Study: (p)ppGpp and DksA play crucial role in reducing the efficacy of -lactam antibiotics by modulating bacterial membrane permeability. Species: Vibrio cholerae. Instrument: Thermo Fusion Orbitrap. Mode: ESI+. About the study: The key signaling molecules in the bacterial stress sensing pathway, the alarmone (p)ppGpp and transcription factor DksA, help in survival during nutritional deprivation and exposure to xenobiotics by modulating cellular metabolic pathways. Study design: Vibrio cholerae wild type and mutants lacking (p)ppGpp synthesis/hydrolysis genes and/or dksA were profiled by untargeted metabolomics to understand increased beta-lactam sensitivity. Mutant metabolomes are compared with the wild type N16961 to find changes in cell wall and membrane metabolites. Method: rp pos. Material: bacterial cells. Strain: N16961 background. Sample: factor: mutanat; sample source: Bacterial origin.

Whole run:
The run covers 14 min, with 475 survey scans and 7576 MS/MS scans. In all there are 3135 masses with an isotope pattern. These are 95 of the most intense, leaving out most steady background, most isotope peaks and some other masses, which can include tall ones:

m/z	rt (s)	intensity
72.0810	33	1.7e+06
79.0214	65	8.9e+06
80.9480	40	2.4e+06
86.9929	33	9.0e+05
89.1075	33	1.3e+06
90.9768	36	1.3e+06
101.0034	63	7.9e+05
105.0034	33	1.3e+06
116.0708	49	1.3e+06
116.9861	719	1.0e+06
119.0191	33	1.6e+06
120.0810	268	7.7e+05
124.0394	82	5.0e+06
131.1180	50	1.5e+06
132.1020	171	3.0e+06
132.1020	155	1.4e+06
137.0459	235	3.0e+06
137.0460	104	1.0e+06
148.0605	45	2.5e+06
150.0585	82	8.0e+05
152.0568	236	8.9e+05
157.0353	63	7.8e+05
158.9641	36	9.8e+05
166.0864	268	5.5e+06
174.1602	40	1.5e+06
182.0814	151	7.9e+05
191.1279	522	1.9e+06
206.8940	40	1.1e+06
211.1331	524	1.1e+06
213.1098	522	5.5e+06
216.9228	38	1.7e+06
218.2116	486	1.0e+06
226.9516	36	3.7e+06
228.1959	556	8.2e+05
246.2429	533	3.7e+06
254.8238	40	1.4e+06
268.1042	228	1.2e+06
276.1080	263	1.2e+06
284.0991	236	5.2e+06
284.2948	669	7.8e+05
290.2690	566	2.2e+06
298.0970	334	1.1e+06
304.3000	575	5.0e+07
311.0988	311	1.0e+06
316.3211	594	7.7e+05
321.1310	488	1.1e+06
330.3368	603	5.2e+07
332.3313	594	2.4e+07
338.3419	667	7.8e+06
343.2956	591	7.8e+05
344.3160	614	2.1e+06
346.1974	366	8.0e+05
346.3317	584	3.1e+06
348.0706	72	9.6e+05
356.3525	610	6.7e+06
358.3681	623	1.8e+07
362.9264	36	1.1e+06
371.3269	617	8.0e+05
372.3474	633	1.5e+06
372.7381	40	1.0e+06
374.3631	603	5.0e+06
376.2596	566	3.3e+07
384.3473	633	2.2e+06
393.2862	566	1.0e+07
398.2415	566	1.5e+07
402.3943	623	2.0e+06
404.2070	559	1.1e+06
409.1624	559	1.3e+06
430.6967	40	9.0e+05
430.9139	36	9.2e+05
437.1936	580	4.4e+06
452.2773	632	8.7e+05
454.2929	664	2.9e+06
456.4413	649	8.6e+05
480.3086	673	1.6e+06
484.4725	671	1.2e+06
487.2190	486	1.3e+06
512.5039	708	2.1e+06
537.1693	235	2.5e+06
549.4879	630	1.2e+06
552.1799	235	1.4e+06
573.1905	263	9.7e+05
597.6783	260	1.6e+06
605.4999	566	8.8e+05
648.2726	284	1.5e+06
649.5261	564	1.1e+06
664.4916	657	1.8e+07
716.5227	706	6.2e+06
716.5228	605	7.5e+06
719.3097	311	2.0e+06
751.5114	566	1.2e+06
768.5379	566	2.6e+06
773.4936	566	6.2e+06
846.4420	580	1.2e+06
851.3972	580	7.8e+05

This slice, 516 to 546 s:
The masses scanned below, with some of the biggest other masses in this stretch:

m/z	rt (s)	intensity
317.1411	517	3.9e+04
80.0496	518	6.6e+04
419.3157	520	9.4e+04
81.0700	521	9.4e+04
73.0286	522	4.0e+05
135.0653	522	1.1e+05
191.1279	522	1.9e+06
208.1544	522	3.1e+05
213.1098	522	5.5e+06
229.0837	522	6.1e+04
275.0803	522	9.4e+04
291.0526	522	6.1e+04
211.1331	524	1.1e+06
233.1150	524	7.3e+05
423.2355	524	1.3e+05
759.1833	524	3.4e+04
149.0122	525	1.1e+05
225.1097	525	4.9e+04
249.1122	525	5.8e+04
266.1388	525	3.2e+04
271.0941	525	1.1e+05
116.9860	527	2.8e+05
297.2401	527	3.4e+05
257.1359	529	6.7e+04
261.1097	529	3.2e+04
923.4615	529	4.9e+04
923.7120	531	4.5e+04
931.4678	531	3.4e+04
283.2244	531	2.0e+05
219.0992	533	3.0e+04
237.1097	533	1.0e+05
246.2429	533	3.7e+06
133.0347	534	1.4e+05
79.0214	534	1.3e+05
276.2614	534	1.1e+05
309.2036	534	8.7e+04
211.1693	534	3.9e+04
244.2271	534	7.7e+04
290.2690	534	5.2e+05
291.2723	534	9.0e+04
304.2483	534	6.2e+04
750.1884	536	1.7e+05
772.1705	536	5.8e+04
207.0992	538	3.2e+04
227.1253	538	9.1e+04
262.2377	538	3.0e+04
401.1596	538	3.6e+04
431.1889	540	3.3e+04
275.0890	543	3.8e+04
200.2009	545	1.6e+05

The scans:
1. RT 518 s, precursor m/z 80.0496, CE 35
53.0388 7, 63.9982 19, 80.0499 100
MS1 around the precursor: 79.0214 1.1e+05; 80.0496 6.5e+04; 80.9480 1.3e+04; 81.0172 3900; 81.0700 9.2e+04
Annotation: Best ion formula, uncertain: C5H6N+. Possibly formed in the source.

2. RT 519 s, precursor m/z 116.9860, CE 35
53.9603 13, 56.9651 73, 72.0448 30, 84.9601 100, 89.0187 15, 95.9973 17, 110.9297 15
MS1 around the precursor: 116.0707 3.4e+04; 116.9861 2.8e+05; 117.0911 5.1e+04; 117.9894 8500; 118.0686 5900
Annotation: Reads as inorganic or metal-containing ion. (p = 0.80)

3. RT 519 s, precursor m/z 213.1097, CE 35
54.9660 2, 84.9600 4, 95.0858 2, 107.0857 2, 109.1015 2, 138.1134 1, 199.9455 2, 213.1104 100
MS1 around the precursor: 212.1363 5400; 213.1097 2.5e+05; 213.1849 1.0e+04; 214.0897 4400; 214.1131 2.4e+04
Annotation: The ion is C9H18NaO4+. This ion alone may not settle the call.

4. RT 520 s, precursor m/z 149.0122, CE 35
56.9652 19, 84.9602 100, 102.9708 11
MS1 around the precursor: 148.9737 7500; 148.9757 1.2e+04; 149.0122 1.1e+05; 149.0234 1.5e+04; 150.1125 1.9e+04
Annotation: Probably not a sample metabolite as such: calcium adduct ion, CaC3H9O4+. (p = 0.96)

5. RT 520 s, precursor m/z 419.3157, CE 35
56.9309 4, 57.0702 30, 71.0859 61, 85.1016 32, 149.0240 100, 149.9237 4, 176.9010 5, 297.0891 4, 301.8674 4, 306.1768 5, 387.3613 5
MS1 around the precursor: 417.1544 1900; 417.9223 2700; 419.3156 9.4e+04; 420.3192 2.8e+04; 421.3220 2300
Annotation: Formula candidates: C26H43O4+ 0.86. Top candidate: [M+H]+ of C26H42O4. Assuming C26H43O4+: assigned ions: 149.0240 C8H5O3+, 85.1016 C6H13+, 71.0859 C5H11+, 57.0702 C4H9+. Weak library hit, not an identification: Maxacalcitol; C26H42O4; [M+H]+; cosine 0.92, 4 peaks.

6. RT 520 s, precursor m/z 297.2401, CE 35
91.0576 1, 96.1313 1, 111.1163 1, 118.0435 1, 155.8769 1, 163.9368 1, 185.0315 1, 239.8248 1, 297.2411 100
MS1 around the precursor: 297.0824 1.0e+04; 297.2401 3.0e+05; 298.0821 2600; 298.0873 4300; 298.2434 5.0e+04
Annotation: The ion is C16H34NaO3+. This ion alone may not settle the call.

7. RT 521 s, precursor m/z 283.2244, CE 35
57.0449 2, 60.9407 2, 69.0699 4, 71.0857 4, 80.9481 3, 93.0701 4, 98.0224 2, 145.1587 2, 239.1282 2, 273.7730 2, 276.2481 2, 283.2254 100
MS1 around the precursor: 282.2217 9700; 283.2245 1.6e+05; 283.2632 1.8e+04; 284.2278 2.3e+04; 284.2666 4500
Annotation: The ion is C15H32NaO3+. This ion alone may not settle the call.

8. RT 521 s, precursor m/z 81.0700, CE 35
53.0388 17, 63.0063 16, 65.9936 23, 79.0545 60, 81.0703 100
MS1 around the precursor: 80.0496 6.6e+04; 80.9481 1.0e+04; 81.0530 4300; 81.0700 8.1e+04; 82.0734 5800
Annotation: The ion is C6H9+. This scan alone may not settle the call.

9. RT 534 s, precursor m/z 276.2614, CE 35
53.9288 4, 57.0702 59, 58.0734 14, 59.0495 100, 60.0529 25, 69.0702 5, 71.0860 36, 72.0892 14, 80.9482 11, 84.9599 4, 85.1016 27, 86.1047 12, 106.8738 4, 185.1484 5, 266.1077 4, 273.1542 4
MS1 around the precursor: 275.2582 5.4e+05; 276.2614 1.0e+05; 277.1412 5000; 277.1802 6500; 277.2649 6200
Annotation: Ion C16H35O3+, likely [M+H]+ of C16H34O3; structure open. The selected precursor is its M+1 isotope peak. (p = 0.92)

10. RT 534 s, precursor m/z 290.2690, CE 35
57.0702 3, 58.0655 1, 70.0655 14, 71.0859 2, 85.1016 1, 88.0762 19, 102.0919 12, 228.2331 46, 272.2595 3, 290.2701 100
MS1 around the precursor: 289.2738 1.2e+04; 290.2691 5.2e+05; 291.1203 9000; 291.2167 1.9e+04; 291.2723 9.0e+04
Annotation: [M+H]+ of C16H35NO3; a weak lead is 2-[decyl-[2-(2-hydroxyethoxy)ethyl]amino]ethanol, CCCCCCCCCCN(CCO)CCOCCO or something close to it. (p = 0.69). Class: Organonitrogen compounds.
Assigned peaks:
- 57.0702 = C4H9+
- 70.0655 = C4H8N+
- 88.0762 = C4H10NO+
- 102.0919 = C5H12NO+
- 228.2331 = C14H30NO+
- 272.2595 = C16H34NO2+
- 290.2701 = C16H36NO3+ precursor

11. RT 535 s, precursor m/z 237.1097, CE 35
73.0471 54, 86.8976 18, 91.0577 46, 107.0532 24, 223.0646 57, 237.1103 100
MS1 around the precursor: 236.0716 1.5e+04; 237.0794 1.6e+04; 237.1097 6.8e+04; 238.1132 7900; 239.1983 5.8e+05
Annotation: Reads as siloxane background ion. (p = 0.95)

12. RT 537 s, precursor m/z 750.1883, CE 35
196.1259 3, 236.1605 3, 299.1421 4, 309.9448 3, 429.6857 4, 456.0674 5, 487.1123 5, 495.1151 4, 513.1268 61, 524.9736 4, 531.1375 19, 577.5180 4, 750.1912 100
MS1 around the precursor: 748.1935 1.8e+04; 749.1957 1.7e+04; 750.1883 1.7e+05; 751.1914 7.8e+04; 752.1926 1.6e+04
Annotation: Unassigned.

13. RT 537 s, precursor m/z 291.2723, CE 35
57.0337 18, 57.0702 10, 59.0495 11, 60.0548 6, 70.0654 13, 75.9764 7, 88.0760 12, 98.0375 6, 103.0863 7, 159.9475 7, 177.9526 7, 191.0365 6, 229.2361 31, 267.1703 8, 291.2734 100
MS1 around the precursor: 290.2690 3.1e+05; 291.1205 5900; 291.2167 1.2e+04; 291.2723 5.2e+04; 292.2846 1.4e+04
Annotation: Best ion formula, uncertain: C16H36NO3+. The selected precursor is its M+1 isotope peak.

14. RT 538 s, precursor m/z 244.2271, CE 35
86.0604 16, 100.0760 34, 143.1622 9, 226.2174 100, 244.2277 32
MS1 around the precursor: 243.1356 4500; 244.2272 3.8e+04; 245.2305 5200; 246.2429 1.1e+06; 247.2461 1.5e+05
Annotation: Ion C14H30NO2+, likely [M+H]+ of C14H29NO2; structure open. (p = 0.94).
Assigned peaks:
- 86.0604 = C4H8NO+
- 100.0760 = C5H10NO+
- 226.2174 = C14H28NO+
- 244.2277 = C14H30NO2+ precursor

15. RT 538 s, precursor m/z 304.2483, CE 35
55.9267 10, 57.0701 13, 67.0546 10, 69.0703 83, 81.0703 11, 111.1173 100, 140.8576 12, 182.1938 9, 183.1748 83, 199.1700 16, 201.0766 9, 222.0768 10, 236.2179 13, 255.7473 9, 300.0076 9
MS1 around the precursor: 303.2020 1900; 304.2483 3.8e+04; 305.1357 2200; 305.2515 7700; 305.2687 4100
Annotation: Likely 2,2,4-Trimethyl-1,3-pentadienol diisobutyrate, CC(C)C(=O)OCC(C)(C)C(OC(=O)C(C)C)C(C)C (C16H30O4, [M+NH4]+). (p = 0.79). Class: Carboxylic acids and derivatives.
Possible structures for C16H30O4 [M+NH4]+ (probability):
- 2,2,4-Trimethyl-1,3-pentadienol diisobutyrate, CC(C)C(=O)OCC(C)(C)C(OC(=O)C(C)C)C(C)C: 0.79
- 2,4,4-trimethylpentane-1,3-diyl bis(2-methylpropanoate), CC(C)C(=O)OCC(C)C(OC(=O)C(C)C)C(C)(C)C: 0.03
- not listed: 0.18
Assigned peaks:
- 57.0701 = C4H9+
- 67.0546 = C5H7+
- 69.0703 = C5H9+
- 81.0703 = C6H9+
- 111.1173 = C8H15+
- 183.1748 = C12H23O+
- 199.1700 = C12H23O2+

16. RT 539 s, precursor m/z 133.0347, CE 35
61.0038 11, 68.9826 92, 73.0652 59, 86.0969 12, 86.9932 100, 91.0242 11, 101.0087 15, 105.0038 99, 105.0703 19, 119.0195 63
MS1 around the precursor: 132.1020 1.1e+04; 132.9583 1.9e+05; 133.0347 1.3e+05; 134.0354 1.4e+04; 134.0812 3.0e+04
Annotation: Probably not a sample metabolite as such: magnesium adduct ion, MgC3H9O4+. (p = 0.97) The spectrum may be mixed.

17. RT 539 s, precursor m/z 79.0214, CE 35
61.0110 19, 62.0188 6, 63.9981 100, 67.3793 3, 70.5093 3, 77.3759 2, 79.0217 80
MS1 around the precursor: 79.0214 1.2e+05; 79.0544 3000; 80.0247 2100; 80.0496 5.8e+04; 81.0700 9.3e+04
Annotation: C2H6OS, seen as [M+H]+; assigned to Dimethyl sulfoxide, C[S+](C)[O-]. (p = 0.90).
Possible structures for C2H6OS [M+H]+ (probability):
- Dimethyl sulfoxide, C[S+](C)[O-]: 0.90
- not listed: 0.10
Assigned peaks:
- 61.0110 = C2H5S+
- 79.0217 = C2H7OS+ precursor

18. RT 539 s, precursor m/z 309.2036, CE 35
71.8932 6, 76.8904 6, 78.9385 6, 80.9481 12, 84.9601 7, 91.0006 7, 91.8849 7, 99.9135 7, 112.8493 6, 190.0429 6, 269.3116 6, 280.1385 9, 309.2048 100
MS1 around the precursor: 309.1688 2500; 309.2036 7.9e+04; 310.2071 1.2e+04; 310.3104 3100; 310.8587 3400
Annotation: Best ion formula, uncertain: C16H30NaO4+. This scan alone may not settle the call.

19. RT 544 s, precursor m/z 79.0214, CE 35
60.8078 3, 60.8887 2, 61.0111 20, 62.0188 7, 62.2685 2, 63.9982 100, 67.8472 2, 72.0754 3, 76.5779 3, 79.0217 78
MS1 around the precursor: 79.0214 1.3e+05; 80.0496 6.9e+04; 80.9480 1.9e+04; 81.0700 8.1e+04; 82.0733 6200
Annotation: C2H6OS, seen as [M+H]+; assigned to Dimethyl sulfoxide, C[S+](C)[O-]. (p = 0.90).
Possible structures for C2H6OS [M+H]+ (probability):
- Dimethyl sulfoxide, C[S+](C)[O-]: 0.90
- not listed: 0.10
Assigned peaks:
- 61.0111 = C2H5S+
- 79.0217 = C2H7OS+ precursor

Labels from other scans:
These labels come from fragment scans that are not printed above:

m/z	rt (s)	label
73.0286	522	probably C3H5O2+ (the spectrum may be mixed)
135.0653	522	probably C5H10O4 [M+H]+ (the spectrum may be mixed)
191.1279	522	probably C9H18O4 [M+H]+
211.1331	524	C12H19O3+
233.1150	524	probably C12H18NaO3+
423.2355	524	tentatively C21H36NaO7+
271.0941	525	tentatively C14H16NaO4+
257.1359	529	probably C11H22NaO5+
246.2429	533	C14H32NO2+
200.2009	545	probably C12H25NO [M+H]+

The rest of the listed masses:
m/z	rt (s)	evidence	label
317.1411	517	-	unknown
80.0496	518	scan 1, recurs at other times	tentatively C5H6N+ (perhaps background, or a peak's tail)
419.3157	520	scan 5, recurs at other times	unknown (perhaps background, or a peak's tail)
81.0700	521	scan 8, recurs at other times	probably C6H9+ (perhaps background, or a peak's tail)
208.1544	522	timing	probably [M+NH4]+ of the molecule that gives 191.1279 (C9H18O4)
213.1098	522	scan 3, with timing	probably [M+Na]+ of the molecule that gives 191.1279 (C9H18O4)
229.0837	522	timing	probably [M+K]+ of the molecule that gives 191.1279 (C9H18O4)
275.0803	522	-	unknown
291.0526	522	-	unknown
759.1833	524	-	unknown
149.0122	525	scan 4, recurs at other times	probably a calcium adduct ion (perhaps background, or a peak's tail)
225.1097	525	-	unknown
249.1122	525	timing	probably [M+H]+ of the molecule that gives 271.0941 (tentatively C14H16O4)
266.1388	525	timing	probably [M+NH4]+ of the molecule that gives 271.0941 (tentatively C14H16O4)
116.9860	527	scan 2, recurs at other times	probably an inorganic or metal-containing ion (perhaps background, or a peak's tail)
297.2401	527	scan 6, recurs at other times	probably C16H34NaO3+ (perhaps background, or a peak's tail)
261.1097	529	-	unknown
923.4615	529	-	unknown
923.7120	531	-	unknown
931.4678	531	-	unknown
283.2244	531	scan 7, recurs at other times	probably C15H32NaO3+ (perhaps background, or a peak's tail)
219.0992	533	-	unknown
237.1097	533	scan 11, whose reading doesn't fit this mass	unknown
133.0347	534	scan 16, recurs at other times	probably a magnesium adduct ion (perhaps background, or a peak's tail)
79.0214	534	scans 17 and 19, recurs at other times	Dimethyl sulfoxide, C2H6OS [M+H]+, usually a lab contaminant (perhaps background, or a peak's tail)
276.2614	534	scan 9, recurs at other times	perhaps an isotope peak of C16H35O3+ (perhaps background, or a peak's tail)
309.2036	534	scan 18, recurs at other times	tentatively C16H30NaO4+ (perhaps background, or a peak's tail)
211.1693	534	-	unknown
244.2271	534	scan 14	probably C14H29NO2 [M+H]+
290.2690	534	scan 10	tentatively 2-[decyl-[2-(2-hydroxyethoxy)ethyl]amino]ethanol or an isomer, C16H35NO3 [M+H]+, usually a lab contaminant
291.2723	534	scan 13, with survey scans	probably an isotope peak of 290.2690
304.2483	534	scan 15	likely 2,2,4-Trimethyl-1,3-pentadienol diisobutyrate, C16H30O4 [M+NH4]+, usually a lab contaminant
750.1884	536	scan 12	unknown
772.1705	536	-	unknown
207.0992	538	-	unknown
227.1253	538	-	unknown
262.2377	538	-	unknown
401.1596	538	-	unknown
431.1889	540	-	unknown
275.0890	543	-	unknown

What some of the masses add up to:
- At 522 s, 4 masses probably come from one molecule, C9H18O4: 191.1279 [M+H]+, 213.1098 [M+Na]+, 208.1544 [M+NH4]+ and 229.0837 [M+K]+.
- At 525 s, 3 masses probably come from one molecule, C14H16O4: 271.0941 [M+Na]+, 249.1122 [M+H]+ and 266.1388 [M+NH4]+.